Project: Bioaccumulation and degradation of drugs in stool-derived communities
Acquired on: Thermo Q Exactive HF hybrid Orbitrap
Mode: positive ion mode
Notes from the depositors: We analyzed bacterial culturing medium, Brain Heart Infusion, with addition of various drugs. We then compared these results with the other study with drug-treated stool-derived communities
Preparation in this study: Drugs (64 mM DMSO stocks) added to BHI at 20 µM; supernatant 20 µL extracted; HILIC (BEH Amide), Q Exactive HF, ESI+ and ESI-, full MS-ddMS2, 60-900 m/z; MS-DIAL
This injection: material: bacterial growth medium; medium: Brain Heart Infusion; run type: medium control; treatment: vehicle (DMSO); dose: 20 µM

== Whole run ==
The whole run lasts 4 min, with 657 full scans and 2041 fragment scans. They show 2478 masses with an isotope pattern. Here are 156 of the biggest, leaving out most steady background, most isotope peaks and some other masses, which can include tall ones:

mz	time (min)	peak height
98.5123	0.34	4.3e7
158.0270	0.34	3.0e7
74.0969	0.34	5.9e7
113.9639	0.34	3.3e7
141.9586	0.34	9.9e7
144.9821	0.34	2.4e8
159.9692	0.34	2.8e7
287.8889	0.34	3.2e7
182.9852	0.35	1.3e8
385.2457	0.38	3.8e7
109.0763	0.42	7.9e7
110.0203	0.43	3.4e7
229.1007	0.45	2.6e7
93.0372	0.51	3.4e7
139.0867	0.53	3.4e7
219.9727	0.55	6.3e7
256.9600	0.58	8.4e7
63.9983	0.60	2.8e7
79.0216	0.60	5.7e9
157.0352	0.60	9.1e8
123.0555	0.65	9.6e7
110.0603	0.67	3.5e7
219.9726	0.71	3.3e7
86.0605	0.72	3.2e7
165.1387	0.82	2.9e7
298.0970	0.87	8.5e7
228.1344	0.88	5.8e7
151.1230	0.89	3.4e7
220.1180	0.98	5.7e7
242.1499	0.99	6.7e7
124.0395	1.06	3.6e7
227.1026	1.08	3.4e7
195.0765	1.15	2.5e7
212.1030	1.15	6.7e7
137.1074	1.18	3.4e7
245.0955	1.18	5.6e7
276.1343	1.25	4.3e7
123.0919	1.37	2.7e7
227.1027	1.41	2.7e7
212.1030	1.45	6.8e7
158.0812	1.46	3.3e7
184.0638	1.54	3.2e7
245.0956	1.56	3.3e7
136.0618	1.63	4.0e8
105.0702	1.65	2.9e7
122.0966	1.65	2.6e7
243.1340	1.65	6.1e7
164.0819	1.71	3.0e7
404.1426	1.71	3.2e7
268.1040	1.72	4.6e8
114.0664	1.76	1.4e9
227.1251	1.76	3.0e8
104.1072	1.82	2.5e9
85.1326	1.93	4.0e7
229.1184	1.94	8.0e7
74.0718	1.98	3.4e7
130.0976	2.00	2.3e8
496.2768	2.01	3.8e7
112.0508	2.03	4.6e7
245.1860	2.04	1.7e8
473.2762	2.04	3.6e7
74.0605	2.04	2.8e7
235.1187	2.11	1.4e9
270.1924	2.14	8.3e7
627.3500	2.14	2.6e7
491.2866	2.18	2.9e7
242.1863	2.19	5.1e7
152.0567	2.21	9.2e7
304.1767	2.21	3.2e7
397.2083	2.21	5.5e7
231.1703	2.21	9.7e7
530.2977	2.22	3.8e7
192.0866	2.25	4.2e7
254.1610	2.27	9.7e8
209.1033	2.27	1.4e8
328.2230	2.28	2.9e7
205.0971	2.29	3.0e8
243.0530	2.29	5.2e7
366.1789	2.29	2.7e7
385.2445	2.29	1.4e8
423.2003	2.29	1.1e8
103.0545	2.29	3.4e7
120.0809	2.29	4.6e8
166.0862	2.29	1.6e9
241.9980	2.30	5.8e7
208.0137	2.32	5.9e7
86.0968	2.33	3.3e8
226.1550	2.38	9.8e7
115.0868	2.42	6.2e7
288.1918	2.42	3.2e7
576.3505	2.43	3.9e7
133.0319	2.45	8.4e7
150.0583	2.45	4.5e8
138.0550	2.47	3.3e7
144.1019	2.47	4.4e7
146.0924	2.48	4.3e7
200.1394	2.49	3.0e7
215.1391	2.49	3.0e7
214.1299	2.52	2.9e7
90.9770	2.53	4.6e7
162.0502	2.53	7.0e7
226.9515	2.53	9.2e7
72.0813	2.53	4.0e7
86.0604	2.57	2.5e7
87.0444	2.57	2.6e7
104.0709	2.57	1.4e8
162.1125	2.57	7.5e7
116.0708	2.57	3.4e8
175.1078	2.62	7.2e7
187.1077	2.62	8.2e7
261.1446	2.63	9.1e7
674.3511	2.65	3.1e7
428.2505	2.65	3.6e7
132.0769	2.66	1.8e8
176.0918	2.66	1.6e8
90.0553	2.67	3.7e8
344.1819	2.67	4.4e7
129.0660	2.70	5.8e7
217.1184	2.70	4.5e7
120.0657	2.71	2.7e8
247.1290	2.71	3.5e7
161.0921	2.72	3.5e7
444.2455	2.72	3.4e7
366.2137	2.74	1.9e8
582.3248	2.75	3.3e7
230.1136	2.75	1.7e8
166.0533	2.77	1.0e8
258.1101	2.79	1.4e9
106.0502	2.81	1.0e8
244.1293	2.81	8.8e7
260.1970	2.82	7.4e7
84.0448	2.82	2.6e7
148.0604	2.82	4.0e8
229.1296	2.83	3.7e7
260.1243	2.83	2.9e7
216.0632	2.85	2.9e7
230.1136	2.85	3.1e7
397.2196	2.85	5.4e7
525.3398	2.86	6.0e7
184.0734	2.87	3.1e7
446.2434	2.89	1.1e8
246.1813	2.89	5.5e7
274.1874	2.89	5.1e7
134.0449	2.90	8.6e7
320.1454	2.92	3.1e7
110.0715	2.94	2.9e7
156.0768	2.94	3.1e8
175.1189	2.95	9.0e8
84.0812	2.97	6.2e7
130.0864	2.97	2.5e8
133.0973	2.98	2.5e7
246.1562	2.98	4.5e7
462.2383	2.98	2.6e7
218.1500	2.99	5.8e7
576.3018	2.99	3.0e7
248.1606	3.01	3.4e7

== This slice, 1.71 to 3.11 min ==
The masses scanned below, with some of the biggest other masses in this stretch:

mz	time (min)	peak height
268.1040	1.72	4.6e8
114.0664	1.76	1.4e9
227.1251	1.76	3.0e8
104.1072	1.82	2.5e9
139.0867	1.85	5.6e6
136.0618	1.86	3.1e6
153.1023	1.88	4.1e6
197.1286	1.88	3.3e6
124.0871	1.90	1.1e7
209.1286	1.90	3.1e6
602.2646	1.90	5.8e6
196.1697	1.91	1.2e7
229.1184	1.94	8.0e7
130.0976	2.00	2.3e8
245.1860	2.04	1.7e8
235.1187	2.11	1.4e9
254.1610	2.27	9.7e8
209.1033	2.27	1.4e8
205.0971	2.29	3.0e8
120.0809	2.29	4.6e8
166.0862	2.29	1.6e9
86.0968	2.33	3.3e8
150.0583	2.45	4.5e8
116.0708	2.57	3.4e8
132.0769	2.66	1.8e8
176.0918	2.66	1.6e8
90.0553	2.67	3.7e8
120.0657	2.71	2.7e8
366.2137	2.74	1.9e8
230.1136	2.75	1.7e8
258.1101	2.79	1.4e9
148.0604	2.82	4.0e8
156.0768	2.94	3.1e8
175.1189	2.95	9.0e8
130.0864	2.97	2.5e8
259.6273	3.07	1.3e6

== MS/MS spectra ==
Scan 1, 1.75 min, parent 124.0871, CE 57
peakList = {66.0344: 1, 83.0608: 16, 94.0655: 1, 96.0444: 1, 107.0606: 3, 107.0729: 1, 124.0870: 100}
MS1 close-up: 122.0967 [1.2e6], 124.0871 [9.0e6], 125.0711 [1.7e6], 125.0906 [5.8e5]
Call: Composition C6H10N3+; not identified further.
Peak formulas, by exact mass: 66.0344 C4H4N+ (C2H6N2 lost); 83.0608 C4H7N2+ (C2H3N lost); 107.0606 C6H7N2+ (NH3 lost); 124.0870 C6H10N3+ precursor

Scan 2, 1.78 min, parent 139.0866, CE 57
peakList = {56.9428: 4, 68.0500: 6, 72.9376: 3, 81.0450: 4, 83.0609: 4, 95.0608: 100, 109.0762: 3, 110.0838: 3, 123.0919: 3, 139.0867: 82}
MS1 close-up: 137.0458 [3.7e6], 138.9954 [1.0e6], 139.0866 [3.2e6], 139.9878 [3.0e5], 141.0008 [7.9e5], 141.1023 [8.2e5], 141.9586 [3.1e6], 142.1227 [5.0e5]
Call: Composition C7H11N2O+; not identified further.
Peak formulas, by exact mass: 68.0500 C4H6N+ (C3H5NO lost); 95.0608 C5H7N2+ (C2H4O lost); 139.0867 C7H11N2O+ precursor

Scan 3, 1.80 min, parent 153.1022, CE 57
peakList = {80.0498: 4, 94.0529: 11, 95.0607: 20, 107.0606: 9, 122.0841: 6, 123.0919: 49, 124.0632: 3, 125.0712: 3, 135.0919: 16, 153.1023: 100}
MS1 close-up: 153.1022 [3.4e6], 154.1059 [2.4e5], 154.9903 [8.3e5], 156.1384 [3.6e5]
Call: C8H13N2O+; most likely C8H12N2O as [M+H]+. No structure assigned.
Peak formulas, by exact mass: 80.0498 C5H6N+ (C3H7NO lost); 94.0529 C5H6N2+•; 95.0607 C5H7N2+ (C3H6O lost); 107.0606 C6H7N2+ (C2H6O lost); 122.0841 C7H10N2+•; 123.0919 C7H11N2+ (CH2O lost); 125.0712 C6H9N2O+ (C2H4 lost); 135.0919 C8H11N2+ (H2O lost); 153.1023 C8H13N2O+ precursor

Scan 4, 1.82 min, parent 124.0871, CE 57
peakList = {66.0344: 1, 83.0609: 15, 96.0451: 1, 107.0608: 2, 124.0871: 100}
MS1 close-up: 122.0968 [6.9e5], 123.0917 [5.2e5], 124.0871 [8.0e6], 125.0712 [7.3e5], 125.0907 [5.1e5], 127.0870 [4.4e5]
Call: Composition C6H10N3+; not identified further.
Peak formulas, by exact mass: 66.0344 C4H4N+ (C2H6N2 lost); 83.0609 C4H7N2+ (C2H3N lost); 107.0608 C6H7N2+ (NH3 lost); 124.0871 C6H10N3+ precursor

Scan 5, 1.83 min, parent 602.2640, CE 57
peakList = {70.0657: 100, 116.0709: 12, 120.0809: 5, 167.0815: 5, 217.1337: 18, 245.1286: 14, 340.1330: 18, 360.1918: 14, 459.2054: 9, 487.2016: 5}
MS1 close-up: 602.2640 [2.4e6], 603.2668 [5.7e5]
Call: C29H40N5O7S+; most likely C29H39N5O7S as [M+H]+. No structure assigned.
Chance of each structure for C29H39N5O7S [M+H]+: CSCCC(NC(=O)C1CCC(=O)N1)C(=O)N1CCCC1C(=O)NC(Cc1ccccc1)C(=O)N1CCCC1C(=O)O (in silico), p=0.21; something else, p=0.79
Peak formulas, by exact mass: 70.0657 C4H8N+; 116.0709 C5H10NO2+; 120.0809 C8H10N+; 167.0815 C8H11N2O2+; 217.1337 C13H17N2O+; 245.1286 C14H17N2O2+; 340.1330 C15H22N3O4S+; 487.2016 C24H31N4O5S+

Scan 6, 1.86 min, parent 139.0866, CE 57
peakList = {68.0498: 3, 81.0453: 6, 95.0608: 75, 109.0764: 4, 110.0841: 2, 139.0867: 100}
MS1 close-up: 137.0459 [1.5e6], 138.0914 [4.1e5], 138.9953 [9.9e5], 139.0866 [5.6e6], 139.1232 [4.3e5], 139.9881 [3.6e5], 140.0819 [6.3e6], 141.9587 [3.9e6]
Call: Composition C7H11N2O+; not identified further.
Peak formulas, by exact mass: 81.0453 C4H5N2+ (C3H6O lost); 95.0608 C5H7N2+ (C2H4O lost); 109.0764 C6H9N2+ (CH2O lost); 139.0867 C7H11N2O+ precursor

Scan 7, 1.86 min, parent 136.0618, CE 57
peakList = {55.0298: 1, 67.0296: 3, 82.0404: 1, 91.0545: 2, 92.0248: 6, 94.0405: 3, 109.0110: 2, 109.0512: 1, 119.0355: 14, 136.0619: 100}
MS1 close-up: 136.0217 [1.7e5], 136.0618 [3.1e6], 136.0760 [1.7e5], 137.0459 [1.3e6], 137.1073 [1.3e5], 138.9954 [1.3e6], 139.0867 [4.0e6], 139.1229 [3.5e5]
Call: Composition C5H6N5+; not identified further. Possibly formed in the source.
Peak formulas, by exact mass: 55.0298 C2H3N2+ (C3H3N3 lost); 67.0296 C3H3N2+ (C2H3N3 lost); 82.0404 C3H4N3+ (C2H2N2 lost); 92.0248 C4H2N3+ (CH4N2 lost); 94.0405 C4H4N3+ (CH2N2 lost); 109.0512 C4H5N4+ (HCN lost); 119.0355 C5H3N4+ (NH3 lost); 136.0619 C5H6N5+ precursor

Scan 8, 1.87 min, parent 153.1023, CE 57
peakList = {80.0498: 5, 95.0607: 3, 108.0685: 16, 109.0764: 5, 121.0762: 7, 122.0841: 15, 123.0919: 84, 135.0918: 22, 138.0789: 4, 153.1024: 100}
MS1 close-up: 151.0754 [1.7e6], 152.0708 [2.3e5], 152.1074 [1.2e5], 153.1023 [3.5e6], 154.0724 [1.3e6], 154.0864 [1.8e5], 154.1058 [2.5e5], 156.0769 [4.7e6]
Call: C8H13N2O+; most likely C8H12N2O as [M+H]+. No structure assigned.
Chance of each structure for C8H12N2O [M+H]+: 2-(3,6-dimethylpyrazin-2-yl)ethanol, Cc1cnc(C)c(CCO)n1, p=0.14; CCc1cncc(CCO)n1 (in silico), p=0.04; Cc1cnc(CCO)c(C)n1 (in silico), p=0.03; CCc1cnc(CCO)cn1 (in silico), p=0.03; something else, p=0.76
Peak formulas, by exact mass: 80.0498 C5H6N+ (C3H7NO lost); 108.0685 C6H8N2+•; 109.0764 C6H9N2+ (C2H4O lost); 121.0762 C7H9N2+ (CH4O lost); 122.0841 C7H10N2+•; 123.0919 C7H11N2+ (CH2O lost); 135.0918 C8H11N2+ (H2O lost); 153.1024 C8H13N2O+ precursor

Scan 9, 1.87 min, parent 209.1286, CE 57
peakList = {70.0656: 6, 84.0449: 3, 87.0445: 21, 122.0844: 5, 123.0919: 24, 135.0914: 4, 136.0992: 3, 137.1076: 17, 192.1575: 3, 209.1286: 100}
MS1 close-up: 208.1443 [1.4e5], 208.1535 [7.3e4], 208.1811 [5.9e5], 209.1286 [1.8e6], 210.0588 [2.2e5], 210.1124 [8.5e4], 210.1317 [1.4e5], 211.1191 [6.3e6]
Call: Composition C11H17N2O2+; not identified further.
Peak formulas, by exact mass: 70.0656 C4H8N+; 84.0449 C4H6NO+; 87.0445 C4H7O2+; 122.0844 C7H10N2+•; 123.0919 C7H11N2+ (C4H6O2 lost); 135.0914 C8H11N2+ (C3H6O2 lost); 136.0992 C8H12N2+•; 137.1076 C8H13N2+ (C3H4O2 lost); 209.1286 C11H17N2O2+ precursor

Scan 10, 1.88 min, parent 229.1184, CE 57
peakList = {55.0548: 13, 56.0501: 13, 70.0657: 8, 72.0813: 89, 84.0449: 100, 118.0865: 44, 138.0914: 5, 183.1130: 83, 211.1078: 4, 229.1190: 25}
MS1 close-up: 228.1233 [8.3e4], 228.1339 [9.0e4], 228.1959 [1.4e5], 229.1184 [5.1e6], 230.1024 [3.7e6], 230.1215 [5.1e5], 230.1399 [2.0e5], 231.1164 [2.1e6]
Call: Composition C10H17N2O4+; not identified further.
Peak formulas, by exact mass: 55.0548 C4H7+; 56.0501 C3H6N+; 70.0657 C4H8N+; 72.0813 C4H10N+; 84.0449 C4H6NO+; 118.0865 C5H12NO2+; 138.0914 C8H12NO+ (C2H5NO3 lost); 183.1130 C9H15N2O2+ (CH2O2 lost); 211.1078 C10H15N2O3+ (H2O lost); 229.1190 C10H17N2O4+ precursor

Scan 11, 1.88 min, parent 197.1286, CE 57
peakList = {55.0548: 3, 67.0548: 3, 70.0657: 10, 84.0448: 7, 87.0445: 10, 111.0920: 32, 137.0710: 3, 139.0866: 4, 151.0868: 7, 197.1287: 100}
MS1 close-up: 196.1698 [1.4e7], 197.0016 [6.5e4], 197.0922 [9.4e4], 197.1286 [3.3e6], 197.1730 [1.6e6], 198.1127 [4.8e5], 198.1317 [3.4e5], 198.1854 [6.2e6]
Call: Composition C10H17N2O2+; not identified further.
Peak formulas, by exact mass: 55.0548 C4H7+; 67.0548 C5H7+; 70.0657 C4H8N+; 84.0448 C4H6NO+; 87.0445 C4H7O2+; 111.0920 C6H11N2+ (C4H6O2 lost); 137.0710 C7H9N2O+ (C3H8O lost); 139.0866 C7H11N2O+ (C3H6O lost); 151.0868 C8H11N2O+ (C2H6O lost); 197.1287 C10H17N2O2+ precursor

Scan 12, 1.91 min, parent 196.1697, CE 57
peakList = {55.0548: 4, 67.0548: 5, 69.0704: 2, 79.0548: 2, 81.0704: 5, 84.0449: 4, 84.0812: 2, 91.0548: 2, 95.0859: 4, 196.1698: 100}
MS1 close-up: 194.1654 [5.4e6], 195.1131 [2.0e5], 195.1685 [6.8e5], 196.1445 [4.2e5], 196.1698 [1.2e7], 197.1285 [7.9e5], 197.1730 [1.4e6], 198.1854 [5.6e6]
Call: C12H22NO+; most likely C12H21NO as [M+H]+. No structure assigned.
Chance of each structure for C12H21NO [M+H]+: 5-[(E)-oct-1-enyl]pyrrolidin-2-one, CCCCCCC=CC1CCC(=O)N1, p=0.16; something else, p=0.84
Peak formulas, by exact mass: 55.0548 C4H7+; 67.0548 C5H7+; 69.0704 C5H9+; 79.0548 C6H7+; 81.0704 C6H9+; 84.0449 C4H6NO+; 84.0812 C5H10N+; 91.0548 C7H7+; 95.0859 C7H11+; 196.1698 C12H22NO+ precursor

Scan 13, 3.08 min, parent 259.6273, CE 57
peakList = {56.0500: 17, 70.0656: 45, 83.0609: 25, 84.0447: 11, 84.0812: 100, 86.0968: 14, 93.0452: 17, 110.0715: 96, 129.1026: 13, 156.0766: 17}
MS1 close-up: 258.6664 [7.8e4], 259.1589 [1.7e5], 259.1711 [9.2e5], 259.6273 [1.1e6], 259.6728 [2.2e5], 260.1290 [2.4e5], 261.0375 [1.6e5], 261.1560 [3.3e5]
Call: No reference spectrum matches. Formula: undetermined. Small ions: 56.0500 C3H6N+. The spectrum may be mixed.

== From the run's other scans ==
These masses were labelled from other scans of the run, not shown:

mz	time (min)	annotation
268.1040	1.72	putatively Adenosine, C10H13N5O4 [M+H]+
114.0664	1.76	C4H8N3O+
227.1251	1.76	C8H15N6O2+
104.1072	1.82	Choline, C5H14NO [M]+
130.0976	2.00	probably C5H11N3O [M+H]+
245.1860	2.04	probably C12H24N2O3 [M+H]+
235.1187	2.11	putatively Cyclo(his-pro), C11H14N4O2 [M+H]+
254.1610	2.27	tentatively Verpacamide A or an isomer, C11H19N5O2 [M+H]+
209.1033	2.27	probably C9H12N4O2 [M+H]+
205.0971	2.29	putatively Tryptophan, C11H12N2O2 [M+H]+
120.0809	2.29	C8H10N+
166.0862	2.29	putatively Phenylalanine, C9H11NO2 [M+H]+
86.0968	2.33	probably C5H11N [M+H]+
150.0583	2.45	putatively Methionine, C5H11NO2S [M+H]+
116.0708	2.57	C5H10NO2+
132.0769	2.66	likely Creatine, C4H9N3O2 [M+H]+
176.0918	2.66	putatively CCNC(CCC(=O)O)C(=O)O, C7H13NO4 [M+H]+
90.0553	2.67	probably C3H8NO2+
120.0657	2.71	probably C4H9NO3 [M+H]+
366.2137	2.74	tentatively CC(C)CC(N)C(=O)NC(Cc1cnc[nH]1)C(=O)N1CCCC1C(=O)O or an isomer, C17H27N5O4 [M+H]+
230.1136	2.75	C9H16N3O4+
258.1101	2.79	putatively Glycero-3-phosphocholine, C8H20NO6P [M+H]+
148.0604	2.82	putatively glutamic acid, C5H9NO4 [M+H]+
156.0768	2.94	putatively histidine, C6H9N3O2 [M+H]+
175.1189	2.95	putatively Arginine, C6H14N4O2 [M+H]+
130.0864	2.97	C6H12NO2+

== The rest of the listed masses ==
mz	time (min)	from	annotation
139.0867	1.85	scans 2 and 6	C7H11N2O+
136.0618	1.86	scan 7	C5H6N5+
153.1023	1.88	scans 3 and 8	probably C8H12N2O [M+H]+
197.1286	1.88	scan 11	C10H17N2O2+
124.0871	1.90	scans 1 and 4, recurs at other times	C6H10N3+ (perhaps background, or a peak's tail)
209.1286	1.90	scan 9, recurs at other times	C11H17N2O2+ (perhaps background, or a peak's tail)
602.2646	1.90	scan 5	probably C29H39N5O7S [M+H]+
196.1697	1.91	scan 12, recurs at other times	probably C12H21NO [M+H]+ (perhaps background, or a peak's tail)
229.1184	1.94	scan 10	C10H17N2O4+
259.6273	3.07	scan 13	not assigned